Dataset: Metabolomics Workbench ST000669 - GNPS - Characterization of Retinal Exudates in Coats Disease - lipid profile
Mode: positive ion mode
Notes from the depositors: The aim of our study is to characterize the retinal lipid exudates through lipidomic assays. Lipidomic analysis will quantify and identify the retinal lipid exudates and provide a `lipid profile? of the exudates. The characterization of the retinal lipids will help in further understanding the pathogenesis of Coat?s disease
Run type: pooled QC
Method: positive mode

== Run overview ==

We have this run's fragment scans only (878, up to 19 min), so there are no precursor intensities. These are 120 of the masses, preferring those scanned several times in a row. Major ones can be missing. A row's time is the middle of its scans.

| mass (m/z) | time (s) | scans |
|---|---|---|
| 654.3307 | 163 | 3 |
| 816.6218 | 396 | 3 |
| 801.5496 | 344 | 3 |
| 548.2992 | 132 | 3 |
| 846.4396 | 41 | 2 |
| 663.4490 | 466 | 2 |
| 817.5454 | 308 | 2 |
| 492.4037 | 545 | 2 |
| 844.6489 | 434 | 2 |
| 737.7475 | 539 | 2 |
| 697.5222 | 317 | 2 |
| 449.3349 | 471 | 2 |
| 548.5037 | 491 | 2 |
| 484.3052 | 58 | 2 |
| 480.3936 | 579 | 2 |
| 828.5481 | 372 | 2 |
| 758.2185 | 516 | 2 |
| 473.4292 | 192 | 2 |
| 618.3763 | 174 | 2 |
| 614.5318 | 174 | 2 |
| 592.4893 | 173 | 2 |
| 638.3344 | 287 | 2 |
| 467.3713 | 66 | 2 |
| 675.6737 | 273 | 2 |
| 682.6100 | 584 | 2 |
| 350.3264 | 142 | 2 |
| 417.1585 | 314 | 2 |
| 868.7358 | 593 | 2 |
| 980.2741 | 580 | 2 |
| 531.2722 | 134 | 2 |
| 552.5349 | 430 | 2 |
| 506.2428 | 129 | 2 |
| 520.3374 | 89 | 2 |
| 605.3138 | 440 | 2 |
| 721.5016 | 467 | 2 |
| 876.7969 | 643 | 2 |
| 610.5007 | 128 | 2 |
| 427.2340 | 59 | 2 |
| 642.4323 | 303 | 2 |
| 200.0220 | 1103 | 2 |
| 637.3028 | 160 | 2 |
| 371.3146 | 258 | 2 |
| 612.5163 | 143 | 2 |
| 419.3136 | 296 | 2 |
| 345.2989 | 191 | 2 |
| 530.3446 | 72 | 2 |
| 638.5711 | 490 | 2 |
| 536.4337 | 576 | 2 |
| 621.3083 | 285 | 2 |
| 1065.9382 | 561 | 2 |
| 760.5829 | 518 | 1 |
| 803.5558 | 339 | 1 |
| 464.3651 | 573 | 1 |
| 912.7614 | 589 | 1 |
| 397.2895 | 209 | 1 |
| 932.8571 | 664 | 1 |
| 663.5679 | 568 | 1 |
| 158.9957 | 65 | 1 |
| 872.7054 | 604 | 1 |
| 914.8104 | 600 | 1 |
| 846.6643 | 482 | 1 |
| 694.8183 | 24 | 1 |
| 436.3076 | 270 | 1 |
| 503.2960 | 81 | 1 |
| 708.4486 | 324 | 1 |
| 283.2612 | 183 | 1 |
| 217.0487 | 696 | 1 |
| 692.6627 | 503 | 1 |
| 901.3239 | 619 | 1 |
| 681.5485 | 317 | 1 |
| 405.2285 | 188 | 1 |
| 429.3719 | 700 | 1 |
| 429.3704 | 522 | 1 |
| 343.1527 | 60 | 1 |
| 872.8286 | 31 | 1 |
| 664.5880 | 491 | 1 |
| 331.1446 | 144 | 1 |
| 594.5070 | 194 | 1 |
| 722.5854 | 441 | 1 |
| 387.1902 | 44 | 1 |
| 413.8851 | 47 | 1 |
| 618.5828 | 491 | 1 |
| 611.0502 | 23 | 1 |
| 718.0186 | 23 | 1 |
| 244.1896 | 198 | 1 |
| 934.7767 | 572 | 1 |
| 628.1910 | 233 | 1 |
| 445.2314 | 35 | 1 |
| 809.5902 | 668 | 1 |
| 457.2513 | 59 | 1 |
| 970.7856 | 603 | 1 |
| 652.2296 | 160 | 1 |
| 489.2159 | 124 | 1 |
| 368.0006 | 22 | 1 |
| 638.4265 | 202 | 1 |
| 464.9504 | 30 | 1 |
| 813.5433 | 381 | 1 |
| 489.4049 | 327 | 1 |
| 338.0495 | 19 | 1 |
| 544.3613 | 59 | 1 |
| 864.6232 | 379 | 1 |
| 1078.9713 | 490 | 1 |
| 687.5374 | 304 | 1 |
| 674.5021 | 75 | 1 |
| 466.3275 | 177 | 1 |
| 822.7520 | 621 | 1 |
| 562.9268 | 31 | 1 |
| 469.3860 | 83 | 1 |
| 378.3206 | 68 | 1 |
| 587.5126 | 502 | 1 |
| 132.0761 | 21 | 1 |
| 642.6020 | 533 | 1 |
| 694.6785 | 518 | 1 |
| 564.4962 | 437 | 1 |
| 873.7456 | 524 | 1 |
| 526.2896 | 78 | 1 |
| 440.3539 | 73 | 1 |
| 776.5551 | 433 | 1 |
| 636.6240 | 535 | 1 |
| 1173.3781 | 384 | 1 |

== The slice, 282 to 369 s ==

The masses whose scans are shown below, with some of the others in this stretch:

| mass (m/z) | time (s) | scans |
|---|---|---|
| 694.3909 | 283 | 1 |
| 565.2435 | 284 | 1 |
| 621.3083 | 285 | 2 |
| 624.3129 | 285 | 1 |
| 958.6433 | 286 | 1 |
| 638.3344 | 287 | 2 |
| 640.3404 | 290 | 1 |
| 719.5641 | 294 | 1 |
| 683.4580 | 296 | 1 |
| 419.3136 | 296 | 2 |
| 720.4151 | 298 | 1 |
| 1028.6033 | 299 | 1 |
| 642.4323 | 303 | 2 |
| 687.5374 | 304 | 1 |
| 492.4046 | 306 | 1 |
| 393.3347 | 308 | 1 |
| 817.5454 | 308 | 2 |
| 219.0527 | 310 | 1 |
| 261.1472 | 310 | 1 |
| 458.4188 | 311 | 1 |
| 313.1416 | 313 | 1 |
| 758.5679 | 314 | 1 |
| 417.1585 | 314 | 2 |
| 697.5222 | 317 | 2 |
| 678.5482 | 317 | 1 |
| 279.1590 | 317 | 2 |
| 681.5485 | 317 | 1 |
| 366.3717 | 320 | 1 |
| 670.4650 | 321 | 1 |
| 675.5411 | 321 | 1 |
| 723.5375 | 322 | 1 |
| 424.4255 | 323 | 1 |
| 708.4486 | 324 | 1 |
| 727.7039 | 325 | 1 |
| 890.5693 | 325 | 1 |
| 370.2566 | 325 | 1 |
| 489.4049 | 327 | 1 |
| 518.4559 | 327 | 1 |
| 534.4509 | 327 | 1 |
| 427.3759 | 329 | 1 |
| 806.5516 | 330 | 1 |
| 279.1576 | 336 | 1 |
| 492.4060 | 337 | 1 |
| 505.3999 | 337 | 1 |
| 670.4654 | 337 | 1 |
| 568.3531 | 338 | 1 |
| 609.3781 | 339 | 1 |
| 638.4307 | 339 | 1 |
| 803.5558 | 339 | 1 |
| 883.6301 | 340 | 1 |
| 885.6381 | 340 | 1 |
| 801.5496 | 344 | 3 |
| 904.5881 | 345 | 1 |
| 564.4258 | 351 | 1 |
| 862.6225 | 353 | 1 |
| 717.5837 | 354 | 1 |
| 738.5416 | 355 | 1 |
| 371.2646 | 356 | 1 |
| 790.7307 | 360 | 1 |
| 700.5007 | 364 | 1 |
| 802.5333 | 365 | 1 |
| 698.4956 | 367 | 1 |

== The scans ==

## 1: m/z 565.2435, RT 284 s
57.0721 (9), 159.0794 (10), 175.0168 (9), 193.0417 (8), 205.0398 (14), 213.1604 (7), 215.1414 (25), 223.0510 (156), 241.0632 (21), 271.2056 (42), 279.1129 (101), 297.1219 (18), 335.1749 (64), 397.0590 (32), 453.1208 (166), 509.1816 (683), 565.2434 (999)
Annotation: Best ion formula, uncertain: C29H43O7P2+.
Assigned peaks:
- 271.2056 C19H27O+
- 397.0590 C17H19O7P2+
- 453.1208 C21H27O7P2+
- 509.1816 C25H35O7P2+ loss of C4H8
- 565.2434 C29H43O7P2+ precursor

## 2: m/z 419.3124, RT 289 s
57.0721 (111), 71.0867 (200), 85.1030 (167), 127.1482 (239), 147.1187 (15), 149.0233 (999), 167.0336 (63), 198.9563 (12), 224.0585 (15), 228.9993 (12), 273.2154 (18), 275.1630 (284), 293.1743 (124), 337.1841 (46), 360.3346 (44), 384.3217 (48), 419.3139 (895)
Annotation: [M+H]+ of C26H42O4; probably Diisononyl phthalate, CC(C)CCCCCCOC(=O)c1ccccc1C(=O)OCCCCCCC(C)C or a near isomer. Class: Benzene and substituted derivatives.
Assigned peaks:
- 71.0867 C5H11+
- 127.1482 C9H19+
- 149.0233 C8H5O3+
- 167.0336 C8H7O4+
- 275.1630 C17H23O3+
- 293.1743 C17H25O4+
- 419.3139 C26H43O4+ precursor

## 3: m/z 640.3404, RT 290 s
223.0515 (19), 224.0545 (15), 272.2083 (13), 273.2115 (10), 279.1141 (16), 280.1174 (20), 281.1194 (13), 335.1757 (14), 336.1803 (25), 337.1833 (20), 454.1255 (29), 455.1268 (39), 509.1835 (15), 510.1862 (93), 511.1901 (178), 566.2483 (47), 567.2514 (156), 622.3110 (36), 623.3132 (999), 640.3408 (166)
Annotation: Mass differences fit NH3 to 623.3132. Formula candidates: C31H50N3O11+, score 0.21. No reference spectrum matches.

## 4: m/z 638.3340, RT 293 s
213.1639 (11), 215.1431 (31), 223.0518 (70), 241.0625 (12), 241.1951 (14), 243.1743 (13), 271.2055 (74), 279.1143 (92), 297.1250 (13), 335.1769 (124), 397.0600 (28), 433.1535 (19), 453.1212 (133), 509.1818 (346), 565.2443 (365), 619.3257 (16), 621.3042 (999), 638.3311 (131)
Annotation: Best ion formula, uncertain: C33H54NO7P2+.

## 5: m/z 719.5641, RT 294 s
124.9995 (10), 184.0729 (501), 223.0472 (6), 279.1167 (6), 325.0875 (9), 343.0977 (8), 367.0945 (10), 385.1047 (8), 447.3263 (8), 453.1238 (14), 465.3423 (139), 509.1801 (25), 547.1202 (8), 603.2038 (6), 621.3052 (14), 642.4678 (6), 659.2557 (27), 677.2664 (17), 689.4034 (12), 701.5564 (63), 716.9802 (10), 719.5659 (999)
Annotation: Likely formula C39H79N2O7P ([M+H]+, ion C39H80N2O7P+).
Assigned peaks:
- 184.0729 C5H15NO4P+
- 465.3423 C23H50N2O5P+
- 701.5564 C39H78N2O6P+ loss of H2O
- 719.5659 C39H80N2O7P+ precursor

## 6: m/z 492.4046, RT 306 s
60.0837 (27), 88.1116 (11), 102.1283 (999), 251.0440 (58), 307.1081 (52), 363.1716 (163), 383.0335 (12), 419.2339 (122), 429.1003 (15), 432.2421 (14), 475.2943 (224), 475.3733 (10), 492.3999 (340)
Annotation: Small ions: 102.1283 C6H16N+. Formula candidates: C30H54NO4+, score 0.20. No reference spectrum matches.

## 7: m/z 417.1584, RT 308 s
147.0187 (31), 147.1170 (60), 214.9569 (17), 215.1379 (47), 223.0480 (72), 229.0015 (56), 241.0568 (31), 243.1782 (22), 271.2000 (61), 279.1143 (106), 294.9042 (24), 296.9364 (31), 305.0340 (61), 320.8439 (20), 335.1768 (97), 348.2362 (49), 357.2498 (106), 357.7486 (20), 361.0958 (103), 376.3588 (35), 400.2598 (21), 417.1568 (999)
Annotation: Best ion formula, uncertain: C19H31O6P2+.

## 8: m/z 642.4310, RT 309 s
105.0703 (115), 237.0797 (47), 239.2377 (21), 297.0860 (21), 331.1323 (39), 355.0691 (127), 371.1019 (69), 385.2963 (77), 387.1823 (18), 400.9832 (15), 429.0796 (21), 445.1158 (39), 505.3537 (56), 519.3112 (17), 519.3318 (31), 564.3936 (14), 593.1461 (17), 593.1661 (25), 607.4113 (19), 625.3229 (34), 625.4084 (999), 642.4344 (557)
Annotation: Best ion formula, uncertain: C38H60NO7+.
Assigned peaks:
- 105.0703 C8H9+
- 385.2963 C22H41O5+
- 505.3537 C30H49O6+
- 625.4084 C38H57O7+ loss of NH3
- 642.4344 C38H60NO7+ precursor
Candidates for C38H56O7 [M+NH4]+, with the chance of each:
- CCCCCCCCCCCCCCCC(=O)OCC(O)C1OC(c2ccc(C)cc2)OC2COC(c3ccc(C)cc3)OC21 (in silico) (10%)
- other (90%)

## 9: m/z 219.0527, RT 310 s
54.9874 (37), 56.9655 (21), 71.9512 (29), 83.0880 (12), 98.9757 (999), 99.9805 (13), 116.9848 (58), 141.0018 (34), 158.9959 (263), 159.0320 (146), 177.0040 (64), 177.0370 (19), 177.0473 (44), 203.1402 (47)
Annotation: Reads as metal adduct ion.

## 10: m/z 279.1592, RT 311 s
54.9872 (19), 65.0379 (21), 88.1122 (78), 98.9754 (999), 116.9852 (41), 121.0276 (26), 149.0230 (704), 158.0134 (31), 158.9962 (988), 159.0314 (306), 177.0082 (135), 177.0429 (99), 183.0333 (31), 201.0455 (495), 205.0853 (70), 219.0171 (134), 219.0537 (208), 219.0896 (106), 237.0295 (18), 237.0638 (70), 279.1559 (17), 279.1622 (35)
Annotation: Likely calcium adduct ion: CaC10H27N2O4+.

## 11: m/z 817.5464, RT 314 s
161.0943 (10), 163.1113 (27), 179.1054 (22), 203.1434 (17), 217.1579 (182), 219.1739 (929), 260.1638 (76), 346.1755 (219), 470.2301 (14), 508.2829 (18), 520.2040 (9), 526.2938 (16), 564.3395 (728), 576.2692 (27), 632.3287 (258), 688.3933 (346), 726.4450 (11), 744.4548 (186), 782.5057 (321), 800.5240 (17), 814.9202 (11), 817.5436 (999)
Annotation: Likely formula C48H69N3O7 ([M+NH4]+, ion C48H73N4O7+). Class: Benzene and substituted derivatives.
Assigned peaks:
- 217.1579 C15H21O+
- 219.1739 C15H23O+
- 260.1638 C16H22NO2+
- 346.1755 C18H24N3O4+
- 564.3395 C33H46N3O5+
- 632.3287 C36H46N3O7+
- 688.3933 C40H54N3O7+
- 744.4548 C44H62N3O7+ loss of C4H11N
- 782.5057 C48H68N3O6+ loss of H2O + NH3
- 817.5436 C48H73N4O7+ precursor
Candidates for C48H69N3O7 [M+NH4]+, with the chance of each:
- CC(C)(C)c1cc(Cn2c(=O)n(Cc3cc(C(C)(C)C)c(O)c(C(C)(C)C)c3)c(=O)n(C(O)c3cc(C(C)(C)C)c(O)c(C(C)(C)C)c3)c2=O)cc(C(C)(C)C)c1O (in silico) (12%)
- CC(C)(C)c1cc(Cn2c(=O)n(Cc3cc(C(C)(C)C)c(O)c(C(C)(C)C)c3)c(=O)n(Cc3cc(C(C)(C)C)c(O)c(C(C)(C)CO)c3)c2=O)cc(C(C)(C)C)c1O (in silico) (4%)
- other (84%)

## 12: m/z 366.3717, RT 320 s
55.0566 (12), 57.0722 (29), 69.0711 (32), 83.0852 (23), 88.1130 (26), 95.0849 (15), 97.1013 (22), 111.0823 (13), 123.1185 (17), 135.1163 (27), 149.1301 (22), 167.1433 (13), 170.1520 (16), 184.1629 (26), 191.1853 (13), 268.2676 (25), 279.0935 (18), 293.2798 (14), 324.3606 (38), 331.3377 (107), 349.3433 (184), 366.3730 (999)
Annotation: The ion is C24H48NO+.

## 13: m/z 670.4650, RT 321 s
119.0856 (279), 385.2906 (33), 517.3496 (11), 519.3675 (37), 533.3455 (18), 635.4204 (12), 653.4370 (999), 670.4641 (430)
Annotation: Likely formula C40H60O7 ([M+NH4]+, ion C40H64NO7+).
Assigned peaks:
- 119.0856 C9H11+
- 653.4370 C40H61O7+ loss of NH3
- 670.4641 C40H64NO7+ precursor

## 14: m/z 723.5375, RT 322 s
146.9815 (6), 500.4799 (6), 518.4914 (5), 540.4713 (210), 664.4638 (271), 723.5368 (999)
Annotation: A weak lead: SM 34:2;O2, C39H77N2O6P, [M+Na]+.
Assigned peaks:
- 664.4638 C36H68NNaO6P+ loss of C3H9N
- 723.5368 C39H77N2NaO6P+ precursor

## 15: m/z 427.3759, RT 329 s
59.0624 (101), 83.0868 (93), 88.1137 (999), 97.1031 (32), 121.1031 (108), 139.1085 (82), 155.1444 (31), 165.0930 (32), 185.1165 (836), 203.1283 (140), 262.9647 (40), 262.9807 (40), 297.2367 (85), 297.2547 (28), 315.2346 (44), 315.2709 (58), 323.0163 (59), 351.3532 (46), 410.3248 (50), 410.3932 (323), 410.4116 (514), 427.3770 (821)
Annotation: The ion is C26H51O4+. A better scan would help confirm this.

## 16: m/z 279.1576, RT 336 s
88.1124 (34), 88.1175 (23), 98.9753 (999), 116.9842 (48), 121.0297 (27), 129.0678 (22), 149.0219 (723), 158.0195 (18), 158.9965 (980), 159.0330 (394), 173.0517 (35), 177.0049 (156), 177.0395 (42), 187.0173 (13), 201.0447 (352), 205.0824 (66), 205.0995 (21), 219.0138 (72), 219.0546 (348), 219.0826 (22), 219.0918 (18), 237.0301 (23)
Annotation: Likely calcium adduct ion: CaC10H27N2O4+.

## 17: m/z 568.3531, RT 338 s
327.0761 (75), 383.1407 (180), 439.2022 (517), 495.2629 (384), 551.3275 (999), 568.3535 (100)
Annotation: Likely formula C34H47O4P ([M+NH4]+, ion C34H51NO4P+).
Assigned peaks:
- 327.0761 C18H16O4P+
- 383.1407 C22H24O4P+
- 439.2022 C26H32O4P+
- 495.2629 C30H40O4P+ loss of C4H11N
- 551.3275 C34H48O4P+ loss of NH3
- 568.3535 C34H51NO4P+ precursor
Candidates for C34H47O4P [M+NH4]+, with the chance of each:
- bis(2,4-ditert-butylphenyl) phenyl phosphate, CC(C)(C)c1ccc(OP(=O)(Oc2ccccc2)Oc2ccc(C(C)(C)C)cc2C(C)(C)C)c(C(C)(C)C)c1 (22%)
- CC(C)(C)c1ccc(OP(=O)(Oc2ccc(C(C)(C)C)cc2)Oc2ccc(C(C)(C)C)cc2C(C)(C)C)cc1 (in silico) (12%)
- other (66%)

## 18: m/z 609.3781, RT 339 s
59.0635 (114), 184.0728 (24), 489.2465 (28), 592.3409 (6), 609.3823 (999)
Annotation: Best ion formula, uncertain: C36H54N2O4P+. This ion alone may not settle the call.

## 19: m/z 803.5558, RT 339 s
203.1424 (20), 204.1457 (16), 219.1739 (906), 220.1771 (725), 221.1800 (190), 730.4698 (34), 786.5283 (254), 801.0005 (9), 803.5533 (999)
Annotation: Best ion formula, uncertain: C48H73N4O6+. What was isolated is the M+2 isotope of that ion.

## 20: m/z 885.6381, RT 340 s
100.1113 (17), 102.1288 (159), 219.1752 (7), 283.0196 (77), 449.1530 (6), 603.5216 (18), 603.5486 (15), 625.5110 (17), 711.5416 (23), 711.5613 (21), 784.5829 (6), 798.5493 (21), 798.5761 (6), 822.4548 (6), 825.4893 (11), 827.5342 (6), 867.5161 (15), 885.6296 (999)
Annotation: Small ions: 102.1288 C6H16N+, 100.1113 C6H14N+. Formula: undetermined. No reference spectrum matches.

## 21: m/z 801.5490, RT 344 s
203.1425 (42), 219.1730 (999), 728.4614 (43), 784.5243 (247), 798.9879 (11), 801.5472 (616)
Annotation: [M+NH4]+ of C48H69N3O6; best candidate, uncertain: Irganox 3114, CC(C)(C)c1cc(Cn2c(=O)n(Cc3cc(C(C)(C)C)c(O)c(C(C)(C)C)c3)c(=O)n(Cc3cc(C(C)(C)C)c(O)c(C(C)(C)C)c3)c2=O)cc(C(C)(C)C)c1O. Class: Benzene and substituted derivatives.
Assigned peaks:
- 203.1425 C14H19O+
- 728.4614 C44H62N3O6+ loss of C4H11N
- 784.5243 C48H70N3O6+ loss of NH3
- 801.5472 C48H73N4O6+ precursor
Candidates for C48H69N3O6 [M+NH4]+, with the chance of each:
- Irganox 3114, CC(C)(C)c1cc(Cn2c(=O)n(Cc3cc(C(C)(C)C)c(O)c(C(C)(C)C)c3)c(=O)n(Cc3cc(C(C)(C)C)c(O)c(C(C)(C)C)c3)c2=O)cc(C(C)(C)C)c1O (66%)
- other (34%)

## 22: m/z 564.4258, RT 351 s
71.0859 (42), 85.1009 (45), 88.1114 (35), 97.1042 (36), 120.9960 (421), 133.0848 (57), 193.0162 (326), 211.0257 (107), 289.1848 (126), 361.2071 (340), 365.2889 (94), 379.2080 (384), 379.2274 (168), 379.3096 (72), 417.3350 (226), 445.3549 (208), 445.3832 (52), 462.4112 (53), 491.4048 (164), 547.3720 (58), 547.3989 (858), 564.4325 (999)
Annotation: [M+NH4]+ of C30H58O6S; a weak lead is Propanoic acid, 3,3'-sulfonylbis-, didodecyl ester, CCCCCCCCCCCCOC(=O)CCS(=O)(=O)CCC(=O)OCCCCCCCCCCCC or something close to it.
Assigned peaks:
- 71.0859 C5H11+
- 85.1009 C6H13+
- 120.9960 C3H5O3S+
- 193.0162 C6H9O5S+
- 211.0257 C6H11O6S+
- 289.1848 C15H29O3S+
- 365.2889 C19H41O6+
- 417.3350 C27H45O3+
- 445.3549 C25H49O6+
- 547.3989 C30H59O6S+ loss of NH3
- 564.4325 C30H62NO6S+ precursor

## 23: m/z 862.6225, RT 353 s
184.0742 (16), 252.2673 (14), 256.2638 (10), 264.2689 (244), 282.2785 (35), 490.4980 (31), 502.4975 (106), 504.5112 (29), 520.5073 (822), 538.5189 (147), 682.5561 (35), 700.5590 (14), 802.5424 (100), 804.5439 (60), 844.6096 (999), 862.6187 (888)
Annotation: A weak lead: Hex2Cer 34:1;O2, C46H87NO13, [M+H]+.
Assigned peaks:
- 264.2689 C18H34N+
- 502.4975 C34H64NO+
- 520.5073 C34H66NO2+
- 538.5189 C34H68NO3+
- 804.5439 C42H78NO13+ loss of C4H10
- 844.6096 C46H86NO12+ loss of H2O
- 862.6187 C46H88NO13+ precursor

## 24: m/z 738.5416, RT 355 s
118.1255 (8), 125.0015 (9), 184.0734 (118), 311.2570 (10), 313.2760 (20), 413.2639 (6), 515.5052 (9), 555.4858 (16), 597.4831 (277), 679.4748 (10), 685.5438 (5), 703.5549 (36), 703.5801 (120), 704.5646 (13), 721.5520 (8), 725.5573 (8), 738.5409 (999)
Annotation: Likely formula C42H76NO7P ([M+H]+, ion C42H77NO7P+).
Assigned peaks:
- 184.0734 C5H15NO4P+
- 738.5409 C42H77NO7P+ precursor

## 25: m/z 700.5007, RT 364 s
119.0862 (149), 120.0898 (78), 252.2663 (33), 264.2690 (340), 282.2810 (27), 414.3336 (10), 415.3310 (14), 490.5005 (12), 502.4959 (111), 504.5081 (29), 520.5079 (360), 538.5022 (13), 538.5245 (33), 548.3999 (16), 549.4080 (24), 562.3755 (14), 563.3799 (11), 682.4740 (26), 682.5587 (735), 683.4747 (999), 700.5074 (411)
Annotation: Mass differences fit NH3 to 683.4747. Small ions: 119.0862 C9H11+. Formula: undetermined. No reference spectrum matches.

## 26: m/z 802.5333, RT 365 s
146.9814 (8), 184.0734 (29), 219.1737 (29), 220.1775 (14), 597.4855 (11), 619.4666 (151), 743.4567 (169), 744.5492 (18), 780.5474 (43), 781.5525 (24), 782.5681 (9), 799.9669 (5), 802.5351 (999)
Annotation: Likely the lipid PC 36:5 (C44H78NO8P, [M+Na]+).
Assigned peaks:
- 146.9814 C2H5NaO4P+
- 219.1737 C15H23O+
- 743.4567 C41H69NaO8P+ loss of C3H9N
- 802.5351 C44H78NNaO8P+ precursor

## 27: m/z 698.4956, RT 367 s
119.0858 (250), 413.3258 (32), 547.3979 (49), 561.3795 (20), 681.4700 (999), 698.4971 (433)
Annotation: Best ion formula, uncertain: C42H68NO7+.
Assigned peaks:
- 119.0858 C9H11+
- 547.3979 C33H55O6+
- 681.4700 C42H65O7+ loss of NH3
- 698.4971 C42H68NO7+ precursor
Candidates for C42H64O7 [M+NH4]+, with the chance of each:
- CCCCCCCCCCCCCCCCCC(=O)OCC(O)C1OC(c2ccc(C)c(C)c2)OC2COC(c3ccc(C)c(C)c3)OC21 (14%)
- other (86%)

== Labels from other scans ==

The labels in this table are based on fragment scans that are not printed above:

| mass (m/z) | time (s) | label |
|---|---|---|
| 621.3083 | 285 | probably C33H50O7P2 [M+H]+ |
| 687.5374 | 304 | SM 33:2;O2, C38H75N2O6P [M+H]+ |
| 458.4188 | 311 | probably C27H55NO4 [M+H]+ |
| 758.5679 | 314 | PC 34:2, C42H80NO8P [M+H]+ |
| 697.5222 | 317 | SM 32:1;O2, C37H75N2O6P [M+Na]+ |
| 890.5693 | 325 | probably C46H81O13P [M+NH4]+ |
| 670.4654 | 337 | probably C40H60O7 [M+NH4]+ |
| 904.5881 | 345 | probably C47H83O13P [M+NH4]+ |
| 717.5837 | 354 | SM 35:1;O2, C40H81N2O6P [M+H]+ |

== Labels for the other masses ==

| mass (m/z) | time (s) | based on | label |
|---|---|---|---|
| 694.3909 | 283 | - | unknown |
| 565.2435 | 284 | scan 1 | tentatively C29H43O7P2+ |
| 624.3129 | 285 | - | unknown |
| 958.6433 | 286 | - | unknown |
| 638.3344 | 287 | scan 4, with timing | probably [M+NH4]+ of the molecule that gives 621.3083 (C33H50O7P2) |
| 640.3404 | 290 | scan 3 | unknown |
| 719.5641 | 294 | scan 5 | probably C39H79N2O7P [M+H]+ |
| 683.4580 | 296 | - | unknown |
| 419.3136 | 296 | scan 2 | likely Diisononyl phthalate or an isomer, C26H42O4 [M+H]+, usually a lab contaminant |
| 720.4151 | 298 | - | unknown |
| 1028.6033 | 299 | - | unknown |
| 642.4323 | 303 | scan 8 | tentatively C38H60NO7+ |
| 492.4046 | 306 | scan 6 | unknown |
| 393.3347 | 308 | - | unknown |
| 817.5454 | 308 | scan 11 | probably C48H69N3O7 [M+NH4]+ |
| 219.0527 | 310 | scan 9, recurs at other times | probably a metal adduct ion (perhaps background, or a peak's tail) |
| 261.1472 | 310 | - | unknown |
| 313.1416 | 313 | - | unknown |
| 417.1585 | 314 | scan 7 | tentatively C19H31O6P2+ |
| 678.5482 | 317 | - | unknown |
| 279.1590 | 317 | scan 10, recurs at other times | probably a calcium adduct ion (perhaps background, or a peak's tail) |
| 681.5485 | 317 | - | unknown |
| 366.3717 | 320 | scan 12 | probably C24H48NO+ |
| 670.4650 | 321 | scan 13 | probably C40H60O7 [M+NH4]+ |
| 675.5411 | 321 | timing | probably [M+H]+ of the molecule that gives 697.5222 (SM 32:1;O2) |
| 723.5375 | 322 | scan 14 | tentatively SM 34:2;O2, C39H77N2O6P [M+Na]+ |
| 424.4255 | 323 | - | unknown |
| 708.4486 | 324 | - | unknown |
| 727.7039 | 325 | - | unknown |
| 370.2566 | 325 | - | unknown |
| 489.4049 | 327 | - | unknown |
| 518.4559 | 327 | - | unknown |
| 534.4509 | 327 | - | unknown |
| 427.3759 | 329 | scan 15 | probably C26H51O4+ |
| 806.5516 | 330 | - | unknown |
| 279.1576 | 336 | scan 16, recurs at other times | probably a calcium adduct ion (perhaps background, or a peak's tail) |
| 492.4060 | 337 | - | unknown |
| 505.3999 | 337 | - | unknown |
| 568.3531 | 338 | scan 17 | probably C34H47O4P [M+NH4]+ |
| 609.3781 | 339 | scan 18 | tentatively C36H54N2O4P+ |
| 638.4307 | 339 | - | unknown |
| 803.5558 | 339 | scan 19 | perhaps an isotope peak of C48H73N4O6+ |
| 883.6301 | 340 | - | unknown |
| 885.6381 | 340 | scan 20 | unknown |
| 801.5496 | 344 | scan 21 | tentatively Irganox 3114, C48H69N3O6 [M+NH4]+, usually a lab contaminant |
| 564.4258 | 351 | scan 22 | tentatively Propanoic acid, 3,3'-sulfonylbis-, didodecyl ester or an isomer, C30H58O6S [M+NH4]+, usually a lab contaminant |
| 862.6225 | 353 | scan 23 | tentatively Hex2Cer 34:1;O2, C46H87NO13 [M+H]+ |
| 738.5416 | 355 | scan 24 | probably C42H76NO7P [M+H]+ |
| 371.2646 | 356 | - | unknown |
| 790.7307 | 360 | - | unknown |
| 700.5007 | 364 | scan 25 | unknown |
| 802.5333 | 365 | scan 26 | likely PC 36:5, C44H78NO8P [M+Na]+ |
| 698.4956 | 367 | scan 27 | tentatively C42H68NO7+ |

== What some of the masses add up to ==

- At 285 s, 2 masses probably come from one molecule, C33H50O7P2: 621.3083 [M+H]+ and 638.3344 [M+NH4]+.
- At 317 s, 2 masses probably come from one molecule, SM 32:1;O2 (C37H75N2O6P): 697.5222 [M+Na]+ and 675.5411 [M+H]+.